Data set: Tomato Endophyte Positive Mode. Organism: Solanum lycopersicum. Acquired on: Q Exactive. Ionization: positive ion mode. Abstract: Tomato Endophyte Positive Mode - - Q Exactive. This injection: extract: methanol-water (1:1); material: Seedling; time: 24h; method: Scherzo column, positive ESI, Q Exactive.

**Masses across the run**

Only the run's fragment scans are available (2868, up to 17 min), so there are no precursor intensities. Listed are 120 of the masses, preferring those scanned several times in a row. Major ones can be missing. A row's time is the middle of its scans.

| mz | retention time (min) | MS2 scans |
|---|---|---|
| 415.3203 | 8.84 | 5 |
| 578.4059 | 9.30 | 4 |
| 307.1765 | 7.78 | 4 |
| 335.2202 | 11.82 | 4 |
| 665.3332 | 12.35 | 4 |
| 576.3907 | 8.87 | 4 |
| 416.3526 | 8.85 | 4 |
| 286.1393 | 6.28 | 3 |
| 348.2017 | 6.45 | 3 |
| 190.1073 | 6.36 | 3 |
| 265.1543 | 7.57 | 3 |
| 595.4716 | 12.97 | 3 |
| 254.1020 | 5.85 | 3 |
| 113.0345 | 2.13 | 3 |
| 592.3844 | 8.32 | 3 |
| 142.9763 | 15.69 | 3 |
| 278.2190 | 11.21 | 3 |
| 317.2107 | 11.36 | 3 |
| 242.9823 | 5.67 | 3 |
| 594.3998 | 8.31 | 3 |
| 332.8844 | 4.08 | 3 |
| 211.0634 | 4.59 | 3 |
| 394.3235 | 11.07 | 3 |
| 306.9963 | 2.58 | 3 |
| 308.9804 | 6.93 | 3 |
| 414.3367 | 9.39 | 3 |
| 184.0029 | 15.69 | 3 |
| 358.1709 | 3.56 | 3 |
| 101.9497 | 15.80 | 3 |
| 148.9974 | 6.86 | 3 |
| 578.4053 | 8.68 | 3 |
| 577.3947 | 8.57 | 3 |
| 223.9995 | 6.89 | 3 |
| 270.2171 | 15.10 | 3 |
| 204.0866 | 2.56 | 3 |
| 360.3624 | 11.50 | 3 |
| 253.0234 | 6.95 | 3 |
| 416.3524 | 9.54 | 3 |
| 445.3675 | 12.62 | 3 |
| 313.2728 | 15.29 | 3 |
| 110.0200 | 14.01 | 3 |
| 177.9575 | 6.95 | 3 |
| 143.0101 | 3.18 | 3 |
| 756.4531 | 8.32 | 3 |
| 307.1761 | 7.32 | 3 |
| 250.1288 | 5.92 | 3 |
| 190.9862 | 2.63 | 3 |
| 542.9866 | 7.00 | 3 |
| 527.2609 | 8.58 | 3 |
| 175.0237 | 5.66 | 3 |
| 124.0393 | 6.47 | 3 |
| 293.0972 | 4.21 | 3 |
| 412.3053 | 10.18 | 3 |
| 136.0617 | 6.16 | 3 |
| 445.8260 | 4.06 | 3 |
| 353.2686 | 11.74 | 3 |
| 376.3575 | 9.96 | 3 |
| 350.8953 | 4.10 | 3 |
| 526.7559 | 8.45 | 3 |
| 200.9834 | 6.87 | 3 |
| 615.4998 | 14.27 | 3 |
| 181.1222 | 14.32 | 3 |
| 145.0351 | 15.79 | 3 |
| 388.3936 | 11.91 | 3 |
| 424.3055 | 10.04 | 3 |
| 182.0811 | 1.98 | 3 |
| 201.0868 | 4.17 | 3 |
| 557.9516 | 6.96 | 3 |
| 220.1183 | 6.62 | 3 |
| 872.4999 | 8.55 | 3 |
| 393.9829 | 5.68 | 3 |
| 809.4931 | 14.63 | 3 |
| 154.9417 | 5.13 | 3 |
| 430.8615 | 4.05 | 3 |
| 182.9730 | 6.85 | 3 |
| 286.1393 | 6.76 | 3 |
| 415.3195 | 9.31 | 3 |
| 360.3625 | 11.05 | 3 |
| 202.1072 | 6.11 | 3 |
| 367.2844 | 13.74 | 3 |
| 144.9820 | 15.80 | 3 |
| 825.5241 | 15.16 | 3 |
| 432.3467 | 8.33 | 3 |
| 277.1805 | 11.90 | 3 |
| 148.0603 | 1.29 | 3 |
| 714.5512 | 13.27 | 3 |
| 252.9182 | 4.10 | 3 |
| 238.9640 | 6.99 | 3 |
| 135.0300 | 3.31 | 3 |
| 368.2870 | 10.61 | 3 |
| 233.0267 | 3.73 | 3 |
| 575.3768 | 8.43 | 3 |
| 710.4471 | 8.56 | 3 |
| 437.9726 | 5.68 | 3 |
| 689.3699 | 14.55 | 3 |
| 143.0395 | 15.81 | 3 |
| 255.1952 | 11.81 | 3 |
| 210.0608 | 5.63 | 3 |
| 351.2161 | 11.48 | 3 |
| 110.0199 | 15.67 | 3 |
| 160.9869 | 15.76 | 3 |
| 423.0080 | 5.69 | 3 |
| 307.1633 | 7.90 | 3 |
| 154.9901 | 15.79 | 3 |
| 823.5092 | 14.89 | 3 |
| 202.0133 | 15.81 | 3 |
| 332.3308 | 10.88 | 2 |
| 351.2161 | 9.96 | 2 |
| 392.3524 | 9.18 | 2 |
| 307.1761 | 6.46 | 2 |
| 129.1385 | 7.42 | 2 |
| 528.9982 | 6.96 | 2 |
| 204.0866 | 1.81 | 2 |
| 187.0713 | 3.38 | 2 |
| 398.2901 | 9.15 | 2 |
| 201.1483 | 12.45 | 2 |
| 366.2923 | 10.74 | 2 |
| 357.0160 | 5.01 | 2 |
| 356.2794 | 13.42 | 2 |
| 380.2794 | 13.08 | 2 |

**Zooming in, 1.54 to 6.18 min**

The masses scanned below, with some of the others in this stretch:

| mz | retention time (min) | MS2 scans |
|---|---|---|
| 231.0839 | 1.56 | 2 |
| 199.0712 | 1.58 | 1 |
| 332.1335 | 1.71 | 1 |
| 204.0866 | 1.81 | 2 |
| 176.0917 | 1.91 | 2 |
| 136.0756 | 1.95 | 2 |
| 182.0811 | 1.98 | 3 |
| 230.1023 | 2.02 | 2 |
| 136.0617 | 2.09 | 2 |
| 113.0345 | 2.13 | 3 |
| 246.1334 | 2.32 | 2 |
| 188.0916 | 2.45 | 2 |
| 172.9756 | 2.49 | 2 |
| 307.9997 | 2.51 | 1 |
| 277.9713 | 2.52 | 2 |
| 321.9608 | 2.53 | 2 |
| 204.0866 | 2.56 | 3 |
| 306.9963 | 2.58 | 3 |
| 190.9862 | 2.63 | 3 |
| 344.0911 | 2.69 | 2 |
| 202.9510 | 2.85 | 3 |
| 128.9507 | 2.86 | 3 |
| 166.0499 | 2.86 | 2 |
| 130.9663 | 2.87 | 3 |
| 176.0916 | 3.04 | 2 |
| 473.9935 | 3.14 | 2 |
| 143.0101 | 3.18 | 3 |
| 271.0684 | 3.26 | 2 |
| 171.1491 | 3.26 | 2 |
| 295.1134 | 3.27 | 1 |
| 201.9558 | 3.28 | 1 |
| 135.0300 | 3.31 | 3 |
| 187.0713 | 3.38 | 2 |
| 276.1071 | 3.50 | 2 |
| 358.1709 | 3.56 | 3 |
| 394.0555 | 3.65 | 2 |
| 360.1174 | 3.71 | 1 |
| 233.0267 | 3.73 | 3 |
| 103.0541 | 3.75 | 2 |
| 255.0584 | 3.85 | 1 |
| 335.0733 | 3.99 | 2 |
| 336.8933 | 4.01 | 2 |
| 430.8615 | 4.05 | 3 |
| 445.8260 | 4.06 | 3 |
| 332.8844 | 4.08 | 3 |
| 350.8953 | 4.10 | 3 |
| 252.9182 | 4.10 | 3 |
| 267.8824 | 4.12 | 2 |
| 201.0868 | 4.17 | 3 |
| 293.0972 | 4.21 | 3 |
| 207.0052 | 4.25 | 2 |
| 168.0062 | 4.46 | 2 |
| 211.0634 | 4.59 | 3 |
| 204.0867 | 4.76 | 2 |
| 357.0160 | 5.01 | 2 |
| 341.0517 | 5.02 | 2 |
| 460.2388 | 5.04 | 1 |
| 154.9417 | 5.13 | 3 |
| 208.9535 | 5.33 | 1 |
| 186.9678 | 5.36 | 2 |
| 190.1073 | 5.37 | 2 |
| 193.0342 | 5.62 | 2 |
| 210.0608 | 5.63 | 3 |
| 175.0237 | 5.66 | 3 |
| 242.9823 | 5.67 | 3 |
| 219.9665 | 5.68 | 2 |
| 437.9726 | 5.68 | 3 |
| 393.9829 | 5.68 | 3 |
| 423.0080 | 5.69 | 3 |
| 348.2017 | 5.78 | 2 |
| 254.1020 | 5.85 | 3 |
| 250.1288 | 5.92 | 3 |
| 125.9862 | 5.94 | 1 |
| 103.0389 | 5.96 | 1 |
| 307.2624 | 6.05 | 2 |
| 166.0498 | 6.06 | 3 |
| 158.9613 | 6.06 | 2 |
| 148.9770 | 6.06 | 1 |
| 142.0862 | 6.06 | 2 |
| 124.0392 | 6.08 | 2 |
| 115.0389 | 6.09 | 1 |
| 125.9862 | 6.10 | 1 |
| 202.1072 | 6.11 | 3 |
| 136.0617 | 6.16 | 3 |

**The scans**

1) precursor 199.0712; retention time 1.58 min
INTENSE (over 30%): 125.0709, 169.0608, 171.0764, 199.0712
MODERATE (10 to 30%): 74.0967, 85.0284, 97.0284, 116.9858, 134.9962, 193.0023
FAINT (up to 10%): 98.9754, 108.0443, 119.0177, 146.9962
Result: Ion formula probably C8H11N2O4+. Estimated probability 0.53.
Peak formulas, by exact mass: 85.0284 C4H5O2+ | 97.0284 C5H5O2+ | 108.0443 C6H6NO+ loss of C2H5NO3 | 125.0709 C6H9N2O+ loss of C2H2O3 | 169.0608 C7H9N2O3+ loss of CH2O | 171.0764 C7H11N2O3+ loss of CO | 199.0712 precursor

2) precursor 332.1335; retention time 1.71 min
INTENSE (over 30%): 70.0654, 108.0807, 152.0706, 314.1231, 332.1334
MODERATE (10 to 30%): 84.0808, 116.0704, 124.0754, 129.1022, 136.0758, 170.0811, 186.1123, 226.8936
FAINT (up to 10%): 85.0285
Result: Likely formula C14H21NO8 ([M+H]+, ion C14H22NO8+). Estimated probability 0.95.
Peak formulas, by exact mass: 70.0654 C4H8N+ | 84.0808 C5H10N+ | 85.0285 C4H5O2+ | 108.0807 C7H10N+ | 116.0704 C5H10NO2+ | 124.0754 C7H10NO+ | 136.0758 C8H10NO+ | 152.0706 C8H10NO2+ | 170.0811 C8H12NO3+ | 186.1123 C9H16NO3+ | 314.1231 C14H20NO7+ loss of H2O | 332.1334 precursor

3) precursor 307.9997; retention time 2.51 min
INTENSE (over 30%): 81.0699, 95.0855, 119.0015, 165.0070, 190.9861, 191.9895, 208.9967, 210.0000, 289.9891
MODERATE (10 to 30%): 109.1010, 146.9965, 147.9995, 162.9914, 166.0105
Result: Neutral losses: H2O to 289.9891. Fragments with one fitting formula: 95.0855 C7H11+, 81.0699 C6H9+.

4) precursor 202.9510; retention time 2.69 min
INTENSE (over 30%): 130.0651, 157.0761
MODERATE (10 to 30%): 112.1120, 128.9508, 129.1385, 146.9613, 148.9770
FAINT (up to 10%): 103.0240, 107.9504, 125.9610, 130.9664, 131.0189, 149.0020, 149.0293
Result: Likely iron adduct ion: FeC4H5NO5+. A better scan would help confirm this. Estimated probability 0.89.

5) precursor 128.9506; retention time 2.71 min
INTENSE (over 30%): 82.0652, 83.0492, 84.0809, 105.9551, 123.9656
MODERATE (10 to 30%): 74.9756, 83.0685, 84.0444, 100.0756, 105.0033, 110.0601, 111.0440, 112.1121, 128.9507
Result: Not annotated.

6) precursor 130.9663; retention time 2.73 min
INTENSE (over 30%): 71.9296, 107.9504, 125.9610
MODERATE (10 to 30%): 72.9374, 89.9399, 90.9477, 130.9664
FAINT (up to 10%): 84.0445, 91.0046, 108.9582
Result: Likely inorganic or metal-containing ion. Estimated probability 0.80.

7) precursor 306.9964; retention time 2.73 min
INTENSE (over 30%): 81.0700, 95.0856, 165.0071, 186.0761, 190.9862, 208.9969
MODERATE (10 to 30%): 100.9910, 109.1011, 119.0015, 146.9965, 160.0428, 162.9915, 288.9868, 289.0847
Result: Likely metal adduct ion. Estimated probability 0.55.

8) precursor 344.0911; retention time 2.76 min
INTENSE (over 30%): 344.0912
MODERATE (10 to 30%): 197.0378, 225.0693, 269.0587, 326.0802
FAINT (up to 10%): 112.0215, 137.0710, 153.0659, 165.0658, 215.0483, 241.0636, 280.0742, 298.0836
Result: Likely formula C13H17N3O6S ([M+H]+, ion C13H18N3O6S+). Estimated probability 0.72.
Peak formulas, by exact mass: 112.0215 C5H6NS+ | 137.0710 C7H9N2O+ | 153.0659 C7H9N2O2+ | 165.0658 C8H9N2O2+ | 197.0378 C8H9N2O2S+ | 215.0483 C8H11N2O3S+ | 225.0693 C10H13N2O2S+ | 241.0636 C10H13N2O3S+ | 269.0587 C11H13N2O4S+ loss of C2H5NO2 | 280.0742 C12H14N3O3S+ loss of CH2O2 + H2O | 326.0802 C13H16N3O5S+ loss of H2O | 344.0912 precursor

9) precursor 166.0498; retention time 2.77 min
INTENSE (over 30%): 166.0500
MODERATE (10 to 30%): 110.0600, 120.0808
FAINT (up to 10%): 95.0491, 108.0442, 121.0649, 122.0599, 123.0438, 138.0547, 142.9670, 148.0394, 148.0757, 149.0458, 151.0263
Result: Likely formula C8H7NO3 ([M+H]+, ion C8H8NO3+). Estimated probability 0.87.
Possible structures for C8H7NO3 [M+H]+ (probability): Coixol, COc1ccc2nc(O)oc2c1 45% | 5-methoxy-3H-1,3-benzoxazol-2-one, COc1ccc2oc(=O)[nH]c2c1 11% | none of these 44%
Peak formulas, by exact mass: 95.0491 C6H7O+ loss of C2HNO2 | 108.0442 C6H6NO+ loss of C2H2O2 | 110.0600 C6H8NO+ loss of C2O2 | 122.0599 C7H8NO+ loss of CO2 | 123.0438 C7H7O2+ loss of HNCO | 138.0547 C7H8NO2+ loss of CO | 148.0394 C8H6NO2+ loss of H2O | 151.0263 C7H5NO3+• | 166.0500 precursor

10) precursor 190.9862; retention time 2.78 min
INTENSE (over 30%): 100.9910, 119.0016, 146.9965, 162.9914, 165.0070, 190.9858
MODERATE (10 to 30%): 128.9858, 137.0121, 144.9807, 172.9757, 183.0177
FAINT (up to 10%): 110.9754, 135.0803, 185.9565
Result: Likely calcium adduct ion: CaC4H7O6+. Estimated probability 0.96.

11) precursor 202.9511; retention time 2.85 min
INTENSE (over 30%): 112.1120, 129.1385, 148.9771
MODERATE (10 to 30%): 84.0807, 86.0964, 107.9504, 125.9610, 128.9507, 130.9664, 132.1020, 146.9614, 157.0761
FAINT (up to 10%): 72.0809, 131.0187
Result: Likely iron adduct ion: FeC4H5NO5+. A better scan would help confirm this. Estimated probability 0.91.

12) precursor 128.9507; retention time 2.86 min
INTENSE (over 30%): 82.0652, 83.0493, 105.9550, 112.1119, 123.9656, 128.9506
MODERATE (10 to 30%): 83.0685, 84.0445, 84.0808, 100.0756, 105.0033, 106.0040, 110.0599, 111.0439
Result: No annotation.

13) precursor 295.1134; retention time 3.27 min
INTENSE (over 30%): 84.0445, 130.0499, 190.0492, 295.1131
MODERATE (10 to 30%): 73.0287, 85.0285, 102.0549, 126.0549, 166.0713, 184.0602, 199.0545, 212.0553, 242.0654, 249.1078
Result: Composition C10H19N2O8+; not identified further. Estimated probability 0.99. Likely class: Carboxylic acids and derivatives.
Peak formulas, by exact mass: 73.0287 C3H5O2+ | 84.0445 C4H6NO+ | 85.0285 C4H5O2+ | 102.0549 C4H8NO2+ | 126.0549 C6H8NO2+ | 130.0499 C5H8NO3+ | 166.0713 C5H12NO5+ | 184.0602 C8H10NO4+ | 212.0553 C9H10NO5+ | 242.0654 C10H12NO6+ loss of 2 H2O + NH3 | 249.1078 C9H17N2O6+ loss of CH2O2 | 295.1131 precursor

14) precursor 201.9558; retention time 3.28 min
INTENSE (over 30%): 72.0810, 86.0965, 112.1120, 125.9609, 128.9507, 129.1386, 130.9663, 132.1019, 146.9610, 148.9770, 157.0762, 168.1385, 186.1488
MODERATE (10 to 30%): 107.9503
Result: No confident match or formula.

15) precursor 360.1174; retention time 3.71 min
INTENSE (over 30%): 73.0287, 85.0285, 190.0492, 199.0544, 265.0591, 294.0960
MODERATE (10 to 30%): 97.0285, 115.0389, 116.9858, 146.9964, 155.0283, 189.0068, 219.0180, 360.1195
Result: Fragments with one fitting formula: 115.0389 C5H7O3+, 97.0285 C5H5O2+, 85.0285 C4H5O2+, 73.0287 C3H5O2+.

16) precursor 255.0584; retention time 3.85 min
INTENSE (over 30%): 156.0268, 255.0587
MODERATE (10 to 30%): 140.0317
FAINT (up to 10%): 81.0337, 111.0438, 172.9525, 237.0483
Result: Likely formula C8H12N2O6 ([M+Na]+, ion C8H12N2NaO6+). Estimated probability 0.96. Likely class: Carboxylic acids and derivatives.
Possible structures for C8H12N2O6 [M+Na]+ (probability): 2-[(2-acetamidoacetyl)amino]butanedioic acid, CC(=O)NCC(=O)NC(CC(=O)O)C(=O)O 43% | 2-(2-formamidopropanoylamino)butanedioic acid, CC(NC=O)C(=O)NC(CC(=O)O)C(=O)O 5% | none of these 52%
Peak formulas, by exact mass: 81.0337 C5H5O+ | 111.0438 C6H7O2+ | 140.0317 C4H7NNaO3+ | 156.0268 C4H7NNaO4+ loss of C4H5NO2 | 237.0483 C8H10N2NaO5+ loss of H2O | 255.0587 precursor

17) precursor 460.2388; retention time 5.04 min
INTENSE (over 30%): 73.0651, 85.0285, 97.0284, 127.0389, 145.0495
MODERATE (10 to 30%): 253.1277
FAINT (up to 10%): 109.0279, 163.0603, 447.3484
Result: Likely formula C18H34O12 ([M+NH4]+, ion C18H38NO12+). Estimated probability 0.98.
Peak formulas, by exact mass: 73.0651 C4H9O+ | 85.0285 C4H5O2+ | 97.0284 C5H5O2+ | 109.0279 C6H5O2+ | 127.0389 C6H7O3+ | 145.0495 C6H9O4+ | 163.0603 C6H11O5+ | 253.1277 C10H21O7+

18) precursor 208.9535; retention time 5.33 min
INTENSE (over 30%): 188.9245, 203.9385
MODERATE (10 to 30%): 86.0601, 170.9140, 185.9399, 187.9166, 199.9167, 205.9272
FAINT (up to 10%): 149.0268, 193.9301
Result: Likely inorganic or metal-containing ion. Estimated probability 0.65.

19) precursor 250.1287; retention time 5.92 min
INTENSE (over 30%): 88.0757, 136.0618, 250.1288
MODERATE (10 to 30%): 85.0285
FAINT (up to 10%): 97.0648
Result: Likely formula C11H15N5O2 ([M+H]+, ion C11H16N5O2+). A better scan would help confirm this. Estimated probability 0.82.
Peak formulas, by exact mass: 85.0285 C4H5O2+ | 88.0757 C4H10NO+ | 97.0648 C6H9O+ | 136.0618 C5H6N5+ | 250.1288 precursor

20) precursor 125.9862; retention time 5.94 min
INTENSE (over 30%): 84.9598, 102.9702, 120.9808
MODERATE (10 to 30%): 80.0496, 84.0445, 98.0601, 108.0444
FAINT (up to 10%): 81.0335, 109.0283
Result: Likely calcium adduct ion: CaC3H4NO2+. Estimated probability 0.65.

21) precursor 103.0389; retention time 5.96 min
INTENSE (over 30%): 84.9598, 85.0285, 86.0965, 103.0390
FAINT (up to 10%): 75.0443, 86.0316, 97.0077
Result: Neutral losses: H2O to 85.0285. Fragments with one fitting formula: 85.0285 C4H5O2+, 75.0443 C3H7O2+.

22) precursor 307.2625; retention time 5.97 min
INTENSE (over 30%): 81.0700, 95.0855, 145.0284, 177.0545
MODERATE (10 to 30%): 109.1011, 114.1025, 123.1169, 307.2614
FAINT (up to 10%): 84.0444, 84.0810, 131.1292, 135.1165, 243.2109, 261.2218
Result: Composition C20H35O2+; not identified further.

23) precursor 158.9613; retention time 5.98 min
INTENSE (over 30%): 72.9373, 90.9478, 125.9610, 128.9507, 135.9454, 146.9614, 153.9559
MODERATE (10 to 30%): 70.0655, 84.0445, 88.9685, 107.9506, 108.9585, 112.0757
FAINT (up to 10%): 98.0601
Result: Likely salt cluster ion. Estimated probability 0.80.

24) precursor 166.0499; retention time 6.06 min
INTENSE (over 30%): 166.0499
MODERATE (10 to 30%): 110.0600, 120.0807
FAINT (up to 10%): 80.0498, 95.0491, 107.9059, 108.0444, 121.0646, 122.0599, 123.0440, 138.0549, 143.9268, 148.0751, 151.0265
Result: Likely formula C8H7NO3 ([M+H]+, ion C8H8NO3+). Estimated probability 0.87.
Possible structures for C8H7NO3 [M+H]+ (probability): Coixol, COc1ccc2nc(O)oc2c1 45% | 5-methoxy-3H-1,3-benzoxazol-2-one, COc1ccc2oc(=O)[nH]c2c1 11% | none of these 44%
Peak formulas, by exact mass: 80.0498 C5H6N+ loss of C3H2O3 | 95.0491 C6H7O+ loss of C2HNO2 | 108.0444 C6H6NO+ loss of C2H2O2 | 110.0600 C6H8NO+ loss of C2O2 | 122.0599 C7H8NO+ loss of CO2 | 123.0440 C7H7O2+ loss of HNCO | 138.0549 C7H8NO2+ loss of CO | 151.0265 C7H5NO3+• | 166.0499 precursor

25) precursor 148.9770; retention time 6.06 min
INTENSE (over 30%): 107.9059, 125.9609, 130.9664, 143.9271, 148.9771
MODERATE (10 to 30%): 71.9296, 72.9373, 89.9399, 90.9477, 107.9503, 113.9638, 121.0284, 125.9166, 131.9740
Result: Likely inorganic or metal-containing ion. Estimated probability 0.80.

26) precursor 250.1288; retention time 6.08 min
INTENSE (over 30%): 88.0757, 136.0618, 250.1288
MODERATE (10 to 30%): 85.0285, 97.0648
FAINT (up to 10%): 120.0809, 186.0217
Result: Likely formula C11H15N5O2 ([M+H]+, ion C11H16N5O2+). A better scan would help confirm this. Estimated probability 0.79.
Peak formulas, by exact mass: 85.0285 C4H5O2+ | 88.0757 C4H10NO+ | 97.0648 C6H9O+ | 120.0809 C8H10N+ | 136.0618 C5H6N5+ | 250.1288 precursor

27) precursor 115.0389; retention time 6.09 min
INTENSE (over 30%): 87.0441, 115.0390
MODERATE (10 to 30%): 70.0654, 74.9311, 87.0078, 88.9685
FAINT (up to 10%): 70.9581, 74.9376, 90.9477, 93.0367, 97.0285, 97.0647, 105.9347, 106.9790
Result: Neutral losses: H2O to 97.0285, CO to 87.0441, C2H4 to 87.0078. Fragments with one fitting formula: 97.0285 C5H5O2+, 87.0441 C4H7O2+, 87.0078 C3H3O3+.

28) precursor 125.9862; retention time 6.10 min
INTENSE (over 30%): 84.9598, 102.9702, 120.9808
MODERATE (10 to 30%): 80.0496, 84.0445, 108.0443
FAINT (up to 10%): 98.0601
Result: Likely calcium adduct ion: CaC3H4NO2+. Estimated probability 0.65.

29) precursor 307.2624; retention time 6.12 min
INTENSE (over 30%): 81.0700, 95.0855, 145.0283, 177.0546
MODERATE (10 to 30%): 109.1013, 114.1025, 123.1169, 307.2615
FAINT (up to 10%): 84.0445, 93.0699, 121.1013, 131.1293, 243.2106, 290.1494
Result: Composition C20H35O2+; not identified further.

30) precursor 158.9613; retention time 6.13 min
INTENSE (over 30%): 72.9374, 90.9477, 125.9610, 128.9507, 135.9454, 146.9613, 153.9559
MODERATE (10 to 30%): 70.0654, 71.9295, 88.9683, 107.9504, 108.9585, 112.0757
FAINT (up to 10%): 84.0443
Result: Likely salt cluster ion. Estimated probability 0.80.

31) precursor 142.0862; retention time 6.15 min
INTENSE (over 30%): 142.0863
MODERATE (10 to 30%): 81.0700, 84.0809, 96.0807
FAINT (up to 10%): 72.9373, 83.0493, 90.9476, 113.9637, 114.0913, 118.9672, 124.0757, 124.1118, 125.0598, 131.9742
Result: Ion formula probably C7H12NO2+. Estimated probability 0.85.
Peak formulas, by exact mass: 81.0700 C6H9+ loss of CH3NO2 | 83.0493 C5H7O+ loss of C2H5NO | 84.0809 C5H10N+ loss of C2H2O2 | 96.0807 C6H10N+ loss of CH2O2 | 114.0913 C6H12NO+ loss of CO | 124.0757 C7H10NO+ loss of H2O | 125.0598 C7H9O2+ loss of NH3 | 142.0863 precursor

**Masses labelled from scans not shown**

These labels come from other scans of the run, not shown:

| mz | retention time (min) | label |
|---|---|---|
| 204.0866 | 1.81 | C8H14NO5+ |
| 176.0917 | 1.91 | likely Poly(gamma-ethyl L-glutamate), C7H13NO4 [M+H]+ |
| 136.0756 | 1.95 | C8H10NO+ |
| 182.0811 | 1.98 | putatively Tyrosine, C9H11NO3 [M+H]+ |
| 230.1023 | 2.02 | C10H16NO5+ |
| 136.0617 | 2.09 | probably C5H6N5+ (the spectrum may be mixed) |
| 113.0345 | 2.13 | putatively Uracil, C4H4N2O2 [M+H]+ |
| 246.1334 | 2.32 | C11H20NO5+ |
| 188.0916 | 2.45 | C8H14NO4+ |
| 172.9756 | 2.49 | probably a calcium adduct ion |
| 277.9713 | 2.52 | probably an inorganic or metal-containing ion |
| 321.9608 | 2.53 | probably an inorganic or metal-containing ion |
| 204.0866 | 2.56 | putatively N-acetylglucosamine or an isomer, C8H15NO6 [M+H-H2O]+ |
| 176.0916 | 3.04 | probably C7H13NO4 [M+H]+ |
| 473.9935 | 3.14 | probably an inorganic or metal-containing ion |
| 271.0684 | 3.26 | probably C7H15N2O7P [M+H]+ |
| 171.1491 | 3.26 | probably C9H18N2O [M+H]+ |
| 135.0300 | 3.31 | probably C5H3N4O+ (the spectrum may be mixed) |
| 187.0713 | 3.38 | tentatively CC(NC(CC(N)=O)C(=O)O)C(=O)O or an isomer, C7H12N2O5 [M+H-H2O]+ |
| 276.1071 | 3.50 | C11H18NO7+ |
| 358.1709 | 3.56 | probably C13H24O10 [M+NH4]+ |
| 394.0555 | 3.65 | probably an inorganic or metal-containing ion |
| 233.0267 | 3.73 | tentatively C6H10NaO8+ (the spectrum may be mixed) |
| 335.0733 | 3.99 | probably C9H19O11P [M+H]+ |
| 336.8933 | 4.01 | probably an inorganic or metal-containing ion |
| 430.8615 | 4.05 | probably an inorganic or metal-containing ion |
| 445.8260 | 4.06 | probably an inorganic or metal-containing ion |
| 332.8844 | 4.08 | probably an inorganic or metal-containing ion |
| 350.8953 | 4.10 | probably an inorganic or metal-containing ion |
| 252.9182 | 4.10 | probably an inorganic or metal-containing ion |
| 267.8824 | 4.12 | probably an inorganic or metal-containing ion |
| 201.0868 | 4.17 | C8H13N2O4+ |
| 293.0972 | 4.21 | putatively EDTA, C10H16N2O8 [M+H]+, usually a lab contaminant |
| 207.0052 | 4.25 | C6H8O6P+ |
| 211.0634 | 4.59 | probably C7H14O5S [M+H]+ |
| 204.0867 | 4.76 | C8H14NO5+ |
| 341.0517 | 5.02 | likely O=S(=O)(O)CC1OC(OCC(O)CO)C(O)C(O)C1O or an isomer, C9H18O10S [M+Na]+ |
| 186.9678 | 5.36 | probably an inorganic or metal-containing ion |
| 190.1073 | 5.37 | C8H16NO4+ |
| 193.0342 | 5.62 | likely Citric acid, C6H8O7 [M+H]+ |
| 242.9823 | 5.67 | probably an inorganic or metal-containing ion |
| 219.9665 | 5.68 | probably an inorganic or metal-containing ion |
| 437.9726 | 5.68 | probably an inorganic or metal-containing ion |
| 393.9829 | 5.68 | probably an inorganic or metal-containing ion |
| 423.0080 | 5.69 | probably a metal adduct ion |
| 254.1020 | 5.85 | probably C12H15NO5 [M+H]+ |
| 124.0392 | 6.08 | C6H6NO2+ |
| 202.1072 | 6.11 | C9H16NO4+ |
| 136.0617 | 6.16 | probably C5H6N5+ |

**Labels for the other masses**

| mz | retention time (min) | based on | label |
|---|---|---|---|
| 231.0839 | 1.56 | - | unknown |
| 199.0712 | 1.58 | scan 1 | tentatively C8H11N2O4+ |
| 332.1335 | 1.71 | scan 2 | probably C14H21NO8 [M+H]+ |
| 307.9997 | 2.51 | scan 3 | unknown |
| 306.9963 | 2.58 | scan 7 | probably a metal adduct ion |
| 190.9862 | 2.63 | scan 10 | probably a calcium adduct ion |
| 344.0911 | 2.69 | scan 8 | probably C13H17N3O6S [M+H]+ |
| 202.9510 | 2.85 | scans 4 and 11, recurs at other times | probably an iron adduct ion (perhaps background, or a peak's tail) |
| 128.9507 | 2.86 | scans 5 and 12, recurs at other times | unknown (perhaps background, or a peak's tail) |
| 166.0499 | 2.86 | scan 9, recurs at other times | probably C8H7NO3 [M+H]+ (perhaps background, or a peak's tail) |
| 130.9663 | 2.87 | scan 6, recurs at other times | probably an inorganic or metal-containing ion (perhaps background, or a peak's tail) |
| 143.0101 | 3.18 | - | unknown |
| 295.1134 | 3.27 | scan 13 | C10H19N2O8+ |
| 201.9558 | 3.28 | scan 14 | unknown |
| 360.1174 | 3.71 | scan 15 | unknown |
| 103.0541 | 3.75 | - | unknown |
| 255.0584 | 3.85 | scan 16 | probably C8H12N2O6 [M+Na]+ |
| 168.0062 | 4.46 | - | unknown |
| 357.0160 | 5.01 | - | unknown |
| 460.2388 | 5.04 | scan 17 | probably C18H34O12 [M+NH4]+ |
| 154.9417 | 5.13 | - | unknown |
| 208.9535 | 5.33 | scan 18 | probably an inorganic or metal-containing ion |
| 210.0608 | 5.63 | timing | probably [M+NH4]+ of the molecule that gives 193.0342 (likely Citric acid) |
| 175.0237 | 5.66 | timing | probably [M+H-H2O]+ of the molecule that gives 193.0342 (likely Citric acid) |
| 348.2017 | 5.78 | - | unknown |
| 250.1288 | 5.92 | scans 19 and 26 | probably C11H15N5O2 [M+H]+ |
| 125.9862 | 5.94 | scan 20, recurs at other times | probably a calcium adduct ion (perhaps background, or a peak's tail) |
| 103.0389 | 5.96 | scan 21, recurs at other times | unknown (perhaps background, or a peak's tail) |
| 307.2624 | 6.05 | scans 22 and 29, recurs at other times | probably C20H35O2+ (perhaps background, or a peak's tail) |
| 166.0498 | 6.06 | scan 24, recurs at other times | probably C8H7NO3 [M+H]+ (perhaps background, or a peak's tail) |
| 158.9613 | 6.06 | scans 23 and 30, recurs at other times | probably a salt cluster ion (perhaps background, or a peak's tail) |
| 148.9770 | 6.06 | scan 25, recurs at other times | probably an inorganic or metal-containing ion (perhaps background, or a peak's tail) |
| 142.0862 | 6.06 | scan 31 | tentatively C7H12NO2+ |
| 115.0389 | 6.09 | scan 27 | unknown |
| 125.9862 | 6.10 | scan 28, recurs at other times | probably a calcium adduct ion (perhaps background, or a peak's tail) |

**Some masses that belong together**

- At 5.62 min, 3 masses probably come from one molecule, likely Citric acid (C6H8O7): 193.0342 [M+H]+, 210.0608 [M+NH4]+ and 175.0237 [M+H-H2O]+.